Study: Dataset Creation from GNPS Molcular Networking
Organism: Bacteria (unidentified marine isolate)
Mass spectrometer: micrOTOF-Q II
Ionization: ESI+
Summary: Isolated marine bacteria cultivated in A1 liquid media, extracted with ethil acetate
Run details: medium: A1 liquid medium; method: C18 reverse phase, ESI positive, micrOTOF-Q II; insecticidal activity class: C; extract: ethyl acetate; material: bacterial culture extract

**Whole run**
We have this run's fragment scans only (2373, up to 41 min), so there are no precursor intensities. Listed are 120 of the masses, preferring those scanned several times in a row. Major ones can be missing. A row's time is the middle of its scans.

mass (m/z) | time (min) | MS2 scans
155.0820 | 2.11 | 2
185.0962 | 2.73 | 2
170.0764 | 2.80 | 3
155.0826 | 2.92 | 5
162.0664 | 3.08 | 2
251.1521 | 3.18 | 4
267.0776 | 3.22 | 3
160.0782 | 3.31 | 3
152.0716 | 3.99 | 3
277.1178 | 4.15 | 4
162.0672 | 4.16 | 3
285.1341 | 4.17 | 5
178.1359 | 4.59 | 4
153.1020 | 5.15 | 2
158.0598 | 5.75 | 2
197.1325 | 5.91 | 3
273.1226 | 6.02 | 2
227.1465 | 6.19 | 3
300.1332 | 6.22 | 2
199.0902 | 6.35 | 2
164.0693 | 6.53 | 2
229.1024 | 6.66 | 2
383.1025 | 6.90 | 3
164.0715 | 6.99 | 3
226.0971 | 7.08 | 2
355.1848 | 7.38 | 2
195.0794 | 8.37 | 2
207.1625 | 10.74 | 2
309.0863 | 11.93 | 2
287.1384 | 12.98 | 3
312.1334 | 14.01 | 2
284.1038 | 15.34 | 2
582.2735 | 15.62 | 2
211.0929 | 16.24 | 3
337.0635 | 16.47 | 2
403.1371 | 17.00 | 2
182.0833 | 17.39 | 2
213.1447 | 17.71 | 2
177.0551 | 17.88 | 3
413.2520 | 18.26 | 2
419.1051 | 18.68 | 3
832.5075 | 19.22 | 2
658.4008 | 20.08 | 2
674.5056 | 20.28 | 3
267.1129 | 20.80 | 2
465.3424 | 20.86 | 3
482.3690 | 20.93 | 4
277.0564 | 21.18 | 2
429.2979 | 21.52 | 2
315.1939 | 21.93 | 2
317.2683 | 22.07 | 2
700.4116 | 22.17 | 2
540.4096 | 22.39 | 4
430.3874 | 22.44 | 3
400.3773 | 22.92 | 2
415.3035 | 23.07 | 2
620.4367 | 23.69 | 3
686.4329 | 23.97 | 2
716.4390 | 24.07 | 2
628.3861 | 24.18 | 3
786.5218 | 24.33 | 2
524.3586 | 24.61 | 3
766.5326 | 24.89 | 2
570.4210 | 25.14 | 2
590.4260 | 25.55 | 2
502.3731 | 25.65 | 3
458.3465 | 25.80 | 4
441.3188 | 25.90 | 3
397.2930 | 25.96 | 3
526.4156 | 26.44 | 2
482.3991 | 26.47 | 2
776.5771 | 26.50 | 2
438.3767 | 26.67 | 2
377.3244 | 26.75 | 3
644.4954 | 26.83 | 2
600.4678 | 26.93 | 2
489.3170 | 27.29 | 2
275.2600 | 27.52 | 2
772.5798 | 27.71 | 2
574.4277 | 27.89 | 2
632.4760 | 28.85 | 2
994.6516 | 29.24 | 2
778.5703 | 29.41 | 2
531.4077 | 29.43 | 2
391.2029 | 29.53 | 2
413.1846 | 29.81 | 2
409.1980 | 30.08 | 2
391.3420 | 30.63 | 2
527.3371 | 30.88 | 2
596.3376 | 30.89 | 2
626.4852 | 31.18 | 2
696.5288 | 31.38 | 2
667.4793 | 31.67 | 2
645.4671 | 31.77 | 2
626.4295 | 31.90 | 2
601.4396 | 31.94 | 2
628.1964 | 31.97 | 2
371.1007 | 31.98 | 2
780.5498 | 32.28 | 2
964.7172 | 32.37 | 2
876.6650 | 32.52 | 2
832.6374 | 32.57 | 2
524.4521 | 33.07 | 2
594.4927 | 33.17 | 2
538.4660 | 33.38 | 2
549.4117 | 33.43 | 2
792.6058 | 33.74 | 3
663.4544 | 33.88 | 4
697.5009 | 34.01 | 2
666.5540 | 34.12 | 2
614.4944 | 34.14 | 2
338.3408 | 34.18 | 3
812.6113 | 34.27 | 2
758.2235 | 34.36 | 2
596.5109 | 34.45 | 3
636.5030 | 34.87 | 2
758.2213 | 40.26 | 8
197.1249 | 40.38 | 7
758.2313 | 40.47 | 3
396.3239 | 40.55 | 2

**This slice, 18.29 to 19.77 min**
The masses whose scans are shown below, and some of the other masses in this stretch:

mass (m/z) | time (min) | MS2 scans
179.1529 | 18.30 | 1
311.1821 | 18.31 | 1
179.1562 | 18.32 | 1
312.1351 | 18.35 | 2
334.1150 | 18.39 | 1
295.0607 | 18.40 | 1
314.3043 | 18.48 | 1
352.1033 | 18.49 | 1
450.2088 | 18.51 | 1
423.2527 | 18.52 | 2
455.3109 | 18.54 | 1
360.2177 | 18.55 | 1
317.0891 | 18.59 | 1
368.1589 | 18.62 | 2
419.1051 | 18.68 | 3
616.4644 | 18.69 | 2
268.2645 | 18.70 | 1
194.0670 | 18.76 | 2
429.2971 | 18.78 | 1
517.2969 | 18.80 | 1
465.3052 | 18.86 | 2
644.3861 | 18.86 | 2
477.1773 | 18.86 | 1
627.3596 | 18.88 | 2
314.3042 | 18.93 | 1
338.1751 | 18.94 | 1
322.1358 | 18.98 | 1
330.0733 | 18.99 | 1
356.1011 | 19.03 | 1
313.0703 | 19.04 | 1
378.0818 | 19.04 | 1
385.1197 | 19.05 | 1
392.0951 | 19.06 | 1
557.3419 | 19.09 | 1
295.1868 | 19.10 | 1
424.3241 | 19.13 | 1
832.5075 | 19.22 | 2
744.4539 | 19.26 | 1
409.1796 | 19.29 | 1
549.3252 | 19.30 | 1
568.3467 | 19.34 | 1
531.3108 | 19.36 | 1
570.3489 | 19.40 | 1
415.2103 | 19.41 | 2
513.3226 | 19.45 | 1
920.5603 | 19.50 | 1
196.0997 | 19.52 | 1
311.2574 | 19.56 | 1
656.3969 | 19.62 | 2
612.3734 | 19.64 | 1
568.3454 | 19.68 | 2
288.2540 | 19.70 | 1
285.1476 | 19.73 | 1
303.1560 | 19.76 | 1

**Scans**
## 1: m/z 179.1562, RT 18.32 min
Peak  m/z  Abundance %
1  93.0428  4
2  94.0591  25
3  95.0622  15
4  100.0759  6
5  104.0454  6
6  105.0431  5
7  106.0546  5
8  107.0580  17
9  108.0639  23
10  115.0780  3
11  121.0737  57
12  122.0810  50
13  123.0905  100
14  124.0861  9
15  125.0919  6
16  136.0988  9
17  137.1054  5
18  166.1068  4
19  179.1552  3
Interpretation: C11H19N2+; most likely C11H18N2 as [M+H]+. No structure assigned. This scan alone may not settle the call.
Assigned peaks:
93.0428 C5H5N2+ (C6H14 lost)
107.0580 C6H7N2+ (C5H12 lost)
121.0737 C7H9N2+ (C4H10 lost)
123.0905 C7H11N2+ (C4H8 lost)
137.1054 C8H13N2+ (C3H6 lost)
179.1552 C11H19N2+ precursor
Chance of each structure for C11H18N2 [M+H]+:
Cc1cnc(C)c(CCC(C)C)n1 11%
2-ethyl-3-(2-methylbutyl)pyrazine, CCc1nccnc1CC(C)CC 7%
CC(C)Cc1cnc(C(C)C)cn1 4%
other 78%

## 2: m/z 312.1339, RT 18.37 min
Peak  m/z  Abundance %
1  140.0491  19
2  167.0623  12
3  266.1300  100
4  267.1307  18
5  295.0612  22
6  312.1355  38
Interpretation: C17H18N3O3+; most likely C17H17N3O3 as [M+H]+. No structure assigned.
Assigned peaks:
140.0491 C10H6N+
266.1300 C16H16N3O+ (CH2O2 lost)
312.1355 C17H18N3O3+ precursor
Chance of each structure for C17H17N3O3 [M+H]+:
CC(C)C(NC(=O)c1cc2c(cn1)[nH]c1ccccc12)C(=O)O 46%
other 54%

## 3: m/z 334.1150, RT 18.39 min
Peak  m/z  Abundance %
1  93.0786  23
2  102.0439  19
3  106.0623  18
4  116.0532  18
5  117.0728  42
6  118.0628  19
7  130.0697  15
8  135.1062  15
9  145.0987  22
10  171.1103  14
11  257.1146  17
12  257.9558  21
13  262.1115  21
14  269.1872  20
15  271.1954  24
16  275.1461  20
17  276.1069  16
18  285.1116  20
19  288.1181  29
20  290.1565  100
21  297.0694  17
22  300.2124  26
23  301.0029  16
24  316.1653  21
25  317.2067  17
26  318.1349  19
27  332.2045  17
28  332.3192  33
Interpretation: Comes out with scan 2, and the two masses fit one molecule, C17H17N3O3, as [M+H]+ there and [M+Na]+ here. So this ion is probably C17H17N3NaO3+.

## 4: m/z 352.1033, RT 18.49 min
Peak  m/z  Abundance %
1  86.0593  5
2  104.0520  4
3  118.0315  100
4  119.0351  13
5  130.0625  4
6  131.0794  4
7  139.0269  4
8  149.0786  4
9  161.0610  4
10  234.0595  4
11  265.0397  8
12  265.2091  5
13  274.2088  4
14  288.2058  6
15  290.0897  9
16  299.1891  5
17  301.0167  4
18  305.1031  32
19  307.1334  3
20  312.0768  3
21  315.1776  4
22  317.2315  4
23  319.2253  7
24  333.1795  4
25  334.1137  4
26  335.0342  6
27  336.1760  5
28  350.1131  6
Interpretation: Candidate ion formulas, none certain: C17H22NO3S2+ 0.12.

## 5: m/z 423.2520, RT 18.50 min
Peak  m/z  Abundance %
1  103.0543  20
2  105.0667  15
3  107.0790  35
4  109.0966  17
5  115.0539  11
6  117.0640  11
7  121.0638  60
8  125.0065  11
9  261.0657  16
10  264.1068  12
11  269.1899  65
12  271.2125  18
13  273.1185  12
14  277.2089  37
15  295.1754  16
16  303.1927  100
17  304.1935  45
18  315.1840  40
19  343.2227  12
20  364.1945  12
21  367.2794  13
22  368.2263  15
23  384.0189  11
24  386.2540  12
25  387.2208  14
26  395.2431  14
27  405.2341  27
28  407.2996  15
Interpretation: Low-mass fragments fit 117.0640 C4H9N2O2+.

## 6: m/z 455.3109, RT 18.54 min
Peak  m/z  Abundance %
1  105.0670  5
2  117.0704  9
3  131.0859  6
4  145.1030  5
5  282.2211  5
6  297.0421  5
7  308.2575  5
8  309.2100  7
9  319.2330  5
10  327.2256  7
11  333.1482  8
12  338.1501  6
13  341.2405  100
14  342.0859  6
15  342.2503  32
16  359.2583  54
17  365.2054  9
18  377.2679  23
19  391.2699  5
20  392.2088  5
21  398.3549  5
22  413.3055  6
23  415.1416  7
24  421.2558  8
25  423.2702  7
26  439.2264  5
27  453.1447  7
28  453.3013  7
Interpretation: Candidate ion formulas, none certain: C24H43N2O6+ 0.16.

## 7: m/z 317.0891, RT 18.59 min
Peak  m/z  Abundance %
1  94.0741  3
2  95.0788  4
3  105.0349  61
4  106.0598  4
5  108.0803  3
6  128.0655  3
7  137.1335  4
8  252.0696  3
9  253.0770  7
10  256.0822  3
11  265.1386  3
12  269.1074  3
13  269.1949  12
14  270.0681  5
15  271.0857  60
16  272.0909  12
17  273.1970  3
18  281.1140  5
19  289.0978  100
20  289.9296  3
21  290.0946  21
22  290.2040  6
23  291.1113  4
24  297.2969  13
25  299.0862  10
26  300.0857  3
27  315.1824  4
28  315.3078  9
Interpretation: Candidate ion formulas, none certain: C19H13N2O3+ 0.10.

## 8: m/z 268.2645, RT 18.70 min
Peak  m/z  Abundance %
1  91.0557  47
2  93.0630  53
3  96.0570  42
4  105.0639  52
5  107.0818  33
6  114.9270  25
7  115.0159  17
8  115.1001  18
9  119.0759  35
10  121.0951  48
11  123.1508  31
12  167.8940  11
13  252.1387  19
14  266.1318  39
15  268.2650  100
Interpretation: No annotation.

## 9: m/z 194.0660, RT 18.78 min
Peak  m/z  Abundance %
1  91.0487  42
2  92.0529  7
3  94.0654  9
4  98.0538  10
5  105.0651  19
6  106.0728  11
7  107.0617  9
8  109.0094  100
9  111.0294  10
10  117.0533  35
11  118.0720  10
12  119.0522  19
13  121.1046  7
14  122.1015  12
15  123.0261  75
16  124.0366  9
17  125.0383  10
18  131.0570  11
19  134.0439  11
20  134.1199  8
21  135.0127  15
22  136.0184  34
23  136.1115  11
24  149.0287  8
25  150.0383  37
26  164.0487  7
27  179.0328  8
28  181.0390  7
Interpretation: Neutral losses: C2H4O2 to 134.0439. Low-mass fragments fit 117.0533 C5H9O3+, 94.0654 C6H8N+.

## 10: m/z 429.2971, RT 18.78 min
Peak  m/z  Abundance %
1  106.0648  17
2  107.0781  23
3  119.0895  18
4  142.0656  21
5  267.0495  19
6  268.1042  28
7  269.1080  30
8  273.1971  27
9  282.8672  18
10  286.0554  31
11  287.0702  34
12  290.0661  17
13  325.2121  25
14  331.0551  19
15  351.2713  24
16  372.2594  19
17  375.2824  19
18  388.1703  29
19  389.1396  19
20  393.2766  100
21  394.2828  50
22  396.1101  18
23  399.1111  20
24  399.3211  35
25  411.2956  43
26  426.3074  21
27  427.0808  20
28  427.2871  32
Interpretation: Ion formula probably C27H41O4+. The call may need more than this one scan. Some main peaks are unassigned, so the spectrum may be mixed.

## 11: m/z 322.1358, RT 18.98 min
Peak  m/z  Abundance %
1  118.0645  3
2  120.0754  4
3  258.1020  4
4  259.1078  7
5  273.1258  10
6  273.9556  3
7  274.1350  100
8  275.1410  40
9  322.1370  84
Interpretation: Ion formula probably C19H20N3S+.

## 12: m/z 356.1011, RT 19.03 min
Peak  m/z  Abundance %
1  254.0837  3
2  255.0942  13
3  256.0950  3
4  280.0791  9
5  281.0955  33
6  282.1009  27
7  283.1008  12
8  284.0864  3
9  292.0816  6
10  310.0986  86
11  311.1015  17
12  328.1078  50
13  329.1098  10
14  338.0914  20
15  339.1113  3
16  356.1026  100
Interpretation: C21H14N3O3+; most likely C21H13N3O3 as [M+H]+. No structure assigned.
Assigned peaks:
282.1009 C19H12N3+ (C2H2O3 lost)
310.0986 C20H12N3O+ (CH2O2 lost)
328.1078 C20H14N3O2+ (CO lost)
338.0914 C21H12N3O2+ (H2O lost)
356.1026 C21H14N3O3+ precursor
Chance of each structure for C21H13N3O3 [M+H]+:
O=C(O)c1cc2c([nH]c3ccccc32)c(=O)c(-c2c[nH]c3ccccc23)n1 33%
Pityriacitrin B, O=C(O)c1cc2c([nH]c3ccccc32)c(C(=O)c2c[nH]c3ccccc23)n1 4%
other 63%

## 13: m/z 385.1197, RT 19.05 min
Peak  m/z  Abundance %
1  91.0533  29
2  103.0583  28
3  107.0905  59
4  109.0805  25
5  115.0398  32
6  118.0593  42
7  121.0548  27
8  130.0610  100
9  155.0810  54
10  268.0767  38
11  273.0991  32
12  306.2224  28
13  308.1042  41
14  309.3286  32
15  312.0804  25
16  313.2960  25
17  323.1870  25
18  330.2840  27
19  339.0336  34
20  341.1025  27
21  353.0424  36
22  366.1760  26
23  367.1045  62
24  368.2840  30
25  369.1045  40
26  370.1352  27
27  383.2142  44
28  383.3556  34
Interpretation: Neutral losses: H2O to 367.1045.

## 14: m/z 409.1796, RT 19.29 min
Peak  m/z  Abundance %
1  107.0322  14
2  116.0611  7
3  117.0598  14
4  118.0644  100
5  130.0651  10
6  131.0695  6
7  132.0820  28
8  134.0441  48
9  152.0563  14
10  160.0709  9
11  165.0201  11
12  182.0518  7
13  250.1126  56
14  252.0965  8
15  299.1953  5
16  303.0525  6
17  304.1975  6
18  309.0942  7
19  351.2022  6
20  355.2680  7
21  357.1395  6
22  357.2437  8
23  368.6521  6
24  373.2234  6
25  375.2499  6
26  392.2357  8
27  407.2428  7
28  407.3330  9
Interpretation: Candidate ion formulas, none certain: C20H29N2O5S+ 0.08.

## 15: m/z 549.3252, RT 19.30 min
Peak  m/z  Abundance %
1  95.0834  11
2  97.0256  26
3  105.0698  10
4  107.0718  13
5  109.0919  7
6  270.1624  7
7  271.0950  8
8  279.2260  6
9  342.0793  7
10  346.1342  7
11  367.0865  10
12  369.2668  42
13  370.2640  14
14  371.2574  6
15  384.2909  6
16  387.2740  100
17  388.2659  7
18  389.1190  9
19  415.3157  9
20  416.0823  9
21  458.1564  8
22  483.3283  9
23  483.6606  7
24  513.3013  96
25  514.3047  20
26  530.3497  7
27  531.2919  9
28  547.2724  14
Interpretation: Neutral losses: 2 H2O to 513.3013, C6H10O5 to 387.2740.

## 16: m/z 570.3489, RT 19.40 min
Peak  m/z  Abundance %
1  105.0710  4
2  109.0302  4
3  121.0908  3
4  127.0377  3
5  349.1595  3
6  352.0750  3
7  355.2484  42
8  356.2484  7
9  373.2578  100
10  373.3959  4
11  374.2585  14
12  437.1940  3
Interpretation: C26H52NO12+; most likely C26H48O12 as [M+NH4]+. No structure assigned.
Assigned peaks:
373.2578 C20H37O6+

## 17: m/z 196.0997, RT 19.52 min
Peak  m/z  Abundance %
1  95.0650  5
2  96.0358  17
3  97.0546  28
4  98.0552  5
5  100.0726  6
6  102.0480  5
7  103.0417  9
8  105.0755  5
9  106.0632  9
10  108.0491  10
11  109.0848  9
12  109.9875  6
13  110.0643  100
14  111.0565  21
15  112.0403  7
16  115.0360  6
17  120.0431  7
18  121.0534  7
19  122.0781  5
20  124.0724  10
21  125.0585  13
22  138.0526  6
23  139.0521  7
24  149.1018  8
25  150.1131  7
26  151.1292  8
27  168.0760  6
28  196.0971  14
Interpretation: Low-mass fragments fit 112.0403 C5H6NO2+.

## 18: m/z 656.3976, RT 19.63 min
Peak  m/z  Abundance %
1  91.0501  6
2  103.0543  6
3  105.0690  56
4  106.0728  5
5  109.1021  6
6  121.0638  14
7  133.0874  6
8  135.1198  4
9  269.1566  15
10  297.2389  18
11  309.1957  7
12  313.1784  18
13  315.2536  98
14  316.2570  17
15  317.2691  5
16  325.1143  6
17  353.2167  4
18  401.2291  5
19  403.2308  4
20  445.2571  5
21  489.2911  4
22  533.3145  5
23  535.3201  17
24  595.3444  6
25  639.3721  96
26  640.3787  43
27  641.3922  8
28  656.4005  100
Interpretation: Neutral losses: NH3 to 639.3721. Low-mass fragments fit 109.1021 C8H13+. Candidate ion formulas, none certain: C34H58NO11+ 0.45.

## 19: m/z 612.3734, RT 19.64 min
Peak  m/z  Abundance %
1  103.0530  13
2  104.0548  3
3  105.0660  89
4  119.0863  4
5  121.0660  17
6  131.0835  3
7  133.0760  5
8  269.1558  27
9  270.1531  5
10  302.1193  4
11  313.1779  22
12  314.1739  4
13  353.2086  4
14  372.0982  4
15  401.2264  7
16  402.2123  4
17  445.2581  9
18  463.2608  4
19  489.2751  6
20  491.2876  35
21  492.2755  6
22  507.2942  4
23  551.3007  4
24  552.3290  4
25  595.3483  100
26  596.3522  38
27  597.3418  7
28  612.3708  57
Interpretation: Neutral losses: NH3 to 595.3483.

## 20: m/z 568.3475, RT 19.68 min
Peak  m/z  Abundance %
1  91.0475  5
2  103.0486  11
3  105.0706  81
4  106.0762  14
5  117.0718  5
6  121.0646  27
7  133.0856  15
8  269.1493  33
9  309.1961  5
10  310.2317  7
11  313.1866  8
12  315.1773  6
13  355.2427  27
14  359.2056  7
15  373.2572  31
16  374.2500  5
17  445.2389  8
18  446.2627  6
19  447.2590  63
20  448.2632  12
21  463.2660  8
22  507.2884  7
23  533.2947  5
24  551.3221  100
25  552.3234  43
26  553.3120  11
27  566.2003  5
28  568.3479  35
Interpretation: Neutral losses: NH3 to 551.3221. Candidate ion formulas, none certain: C30H50NO9+ 0.57; C28H51NNaO9+ 0.09. The first would be C30H46O9 as [M+NH4]+. Assuming C30H50NO9+: peaks explained: 551.3221 C30H47O9+, 507.2884 C28H43O8+, 463.2660 C26H39O7+, 447.2590 C22H39O9+, 445.2389 C22H37O9+, 374.2500 C19H36NO6+, 373.2572 C20H37O6+, 359.2056 C18H31O7+, 355.2427 C20H35O5+, 315.1773 C16H27O6+, 269.1493 C18H21O2+, 133.0856 C6H13O3+, 121.0646 C8H9O+, 105.0706 C8H9+.

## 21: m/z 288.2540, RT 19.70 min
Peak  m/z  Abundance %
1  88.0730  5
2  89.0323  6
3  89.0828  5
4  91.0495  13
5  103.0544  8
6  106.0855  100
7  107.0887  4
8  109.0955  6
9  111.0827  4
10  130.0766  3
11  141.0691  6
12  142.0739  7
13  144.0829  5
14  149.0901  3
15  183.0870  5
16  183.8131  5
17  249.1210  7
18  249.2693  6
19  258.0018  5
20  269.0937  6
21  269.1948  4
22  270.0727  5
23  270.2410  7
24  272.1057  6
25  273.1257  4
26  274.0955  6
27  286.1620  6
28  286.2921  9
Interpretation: C16H34NO3+; most likely C16H33NO3 as [M+H]+. No structure assigned.
Assigned peaks:
103.0544 C8H7+
106.0855 C4H12NO2+
270.2410 C16H32NO2+ (H2O lost)
Chance of each structure for C16H33NO3 [M+H]+:
Lauryl diethanolamide, CCCCCCCCCCCC(=O)N(CCO)CCO 32%
N-(1,3-dihydroxybutan-2-yl)dodecanamide, CCCCCCCCCCCC(=O)NC(CO)C(C)O 5%
other 63%

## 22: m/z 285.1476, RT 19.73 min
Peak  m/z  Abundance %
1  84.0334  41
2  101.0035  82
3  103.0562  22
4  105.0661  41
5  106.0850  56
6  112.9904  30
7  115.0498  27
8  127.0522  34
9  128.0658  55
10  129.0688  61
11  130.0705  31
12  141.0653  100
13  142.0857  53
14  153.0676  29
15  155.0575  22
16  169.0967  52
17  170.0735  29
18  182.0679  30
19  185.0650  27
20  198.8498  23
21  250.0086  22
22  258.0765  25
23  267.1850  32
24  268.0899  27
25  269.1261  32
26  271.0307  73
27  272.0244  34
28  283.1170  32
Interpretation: Low-mass fragments fit 106.0850 C4H12NO2+.

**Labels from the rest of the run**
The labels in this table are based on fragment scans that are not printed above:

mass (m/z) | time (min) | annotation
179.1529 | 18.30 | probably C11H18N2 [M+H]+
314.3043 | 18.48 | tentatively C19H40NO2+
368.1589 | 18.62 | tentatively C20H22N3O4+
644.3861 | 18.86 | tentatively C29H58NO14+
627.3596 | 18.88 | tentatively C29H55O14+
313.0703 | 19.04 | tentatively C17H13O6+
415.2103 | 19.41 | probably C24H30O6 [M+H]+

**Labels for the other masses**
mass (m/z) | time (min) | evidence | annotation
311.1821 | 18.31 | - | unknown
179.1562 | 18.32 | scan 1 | probably C11H18N2 [M+H]+
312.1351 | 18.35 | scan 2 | probably C17H17N3O3 [M+H]+
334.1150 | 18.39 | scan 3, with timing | probably [M+Na]+ of the molecule that gives 312.1351 (C17H17N3O3)
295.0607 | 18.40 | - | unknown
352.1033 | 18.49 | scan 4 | unknown
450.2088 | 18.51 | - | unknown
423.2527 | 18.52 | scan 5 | unknown
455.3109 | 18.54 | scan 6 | unknown
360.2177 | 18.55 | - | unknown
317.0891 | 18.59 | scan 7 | unknown
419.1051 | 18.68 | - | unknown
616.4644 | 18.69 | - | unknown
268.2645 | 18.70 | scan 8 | unknown
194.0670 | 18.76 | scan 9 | unknown
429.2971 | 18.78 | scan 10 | tentatively C27H41O4+ (the spectrum may be mixed)
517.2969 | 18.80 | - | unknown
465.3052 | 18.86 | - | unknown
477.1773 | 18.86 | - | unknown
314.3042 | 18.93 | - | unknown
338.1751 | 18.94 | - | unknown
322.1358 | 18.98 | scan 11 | tentatively C19H20N3S+
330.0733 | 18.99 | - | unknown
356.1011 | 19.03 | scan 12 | probably C21H13N3O3 [M+H]+
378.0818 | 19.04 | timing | probably [M+Na]+ of the molecule that gives 356.1011 (C21H13N3O3)
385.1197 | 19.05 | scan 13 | unknown
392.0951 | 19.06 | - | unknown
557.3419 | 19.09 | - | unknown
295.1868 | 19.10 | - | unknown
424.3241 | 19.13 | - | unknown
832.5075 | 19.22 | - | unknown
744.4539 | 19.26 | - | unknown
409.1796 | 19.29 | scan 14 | unknown
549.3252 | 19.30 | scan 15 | unknown
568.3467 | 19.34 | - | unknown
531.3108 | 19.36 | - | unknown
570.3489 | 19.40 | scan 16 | probably C26H48O12 [M+NH4]+
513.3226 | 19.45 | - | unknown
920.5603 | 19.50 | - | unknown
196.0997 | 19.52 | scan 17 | unknown
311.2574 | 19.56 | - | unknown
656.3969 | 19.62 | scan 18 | unknown
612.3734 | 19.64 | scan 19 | unknown
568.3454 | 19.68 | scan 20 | unknown
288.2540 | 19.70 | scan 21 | probably C16H33NO3 [M+H]+
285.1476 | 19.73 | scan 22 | unknown
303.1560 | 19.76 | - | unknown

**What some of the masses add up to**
- At 18.35 min, 2 masses probably come from one molecule, C17H17N3O3: 312.1351 [M+H]+ and 334.1150 [M+Na]+.
- At 19.03 min, 2 masses probably come from one molecule, C21H13N3O3: 356.1011 [M+H]+ and 378.0818 [M+Na]+.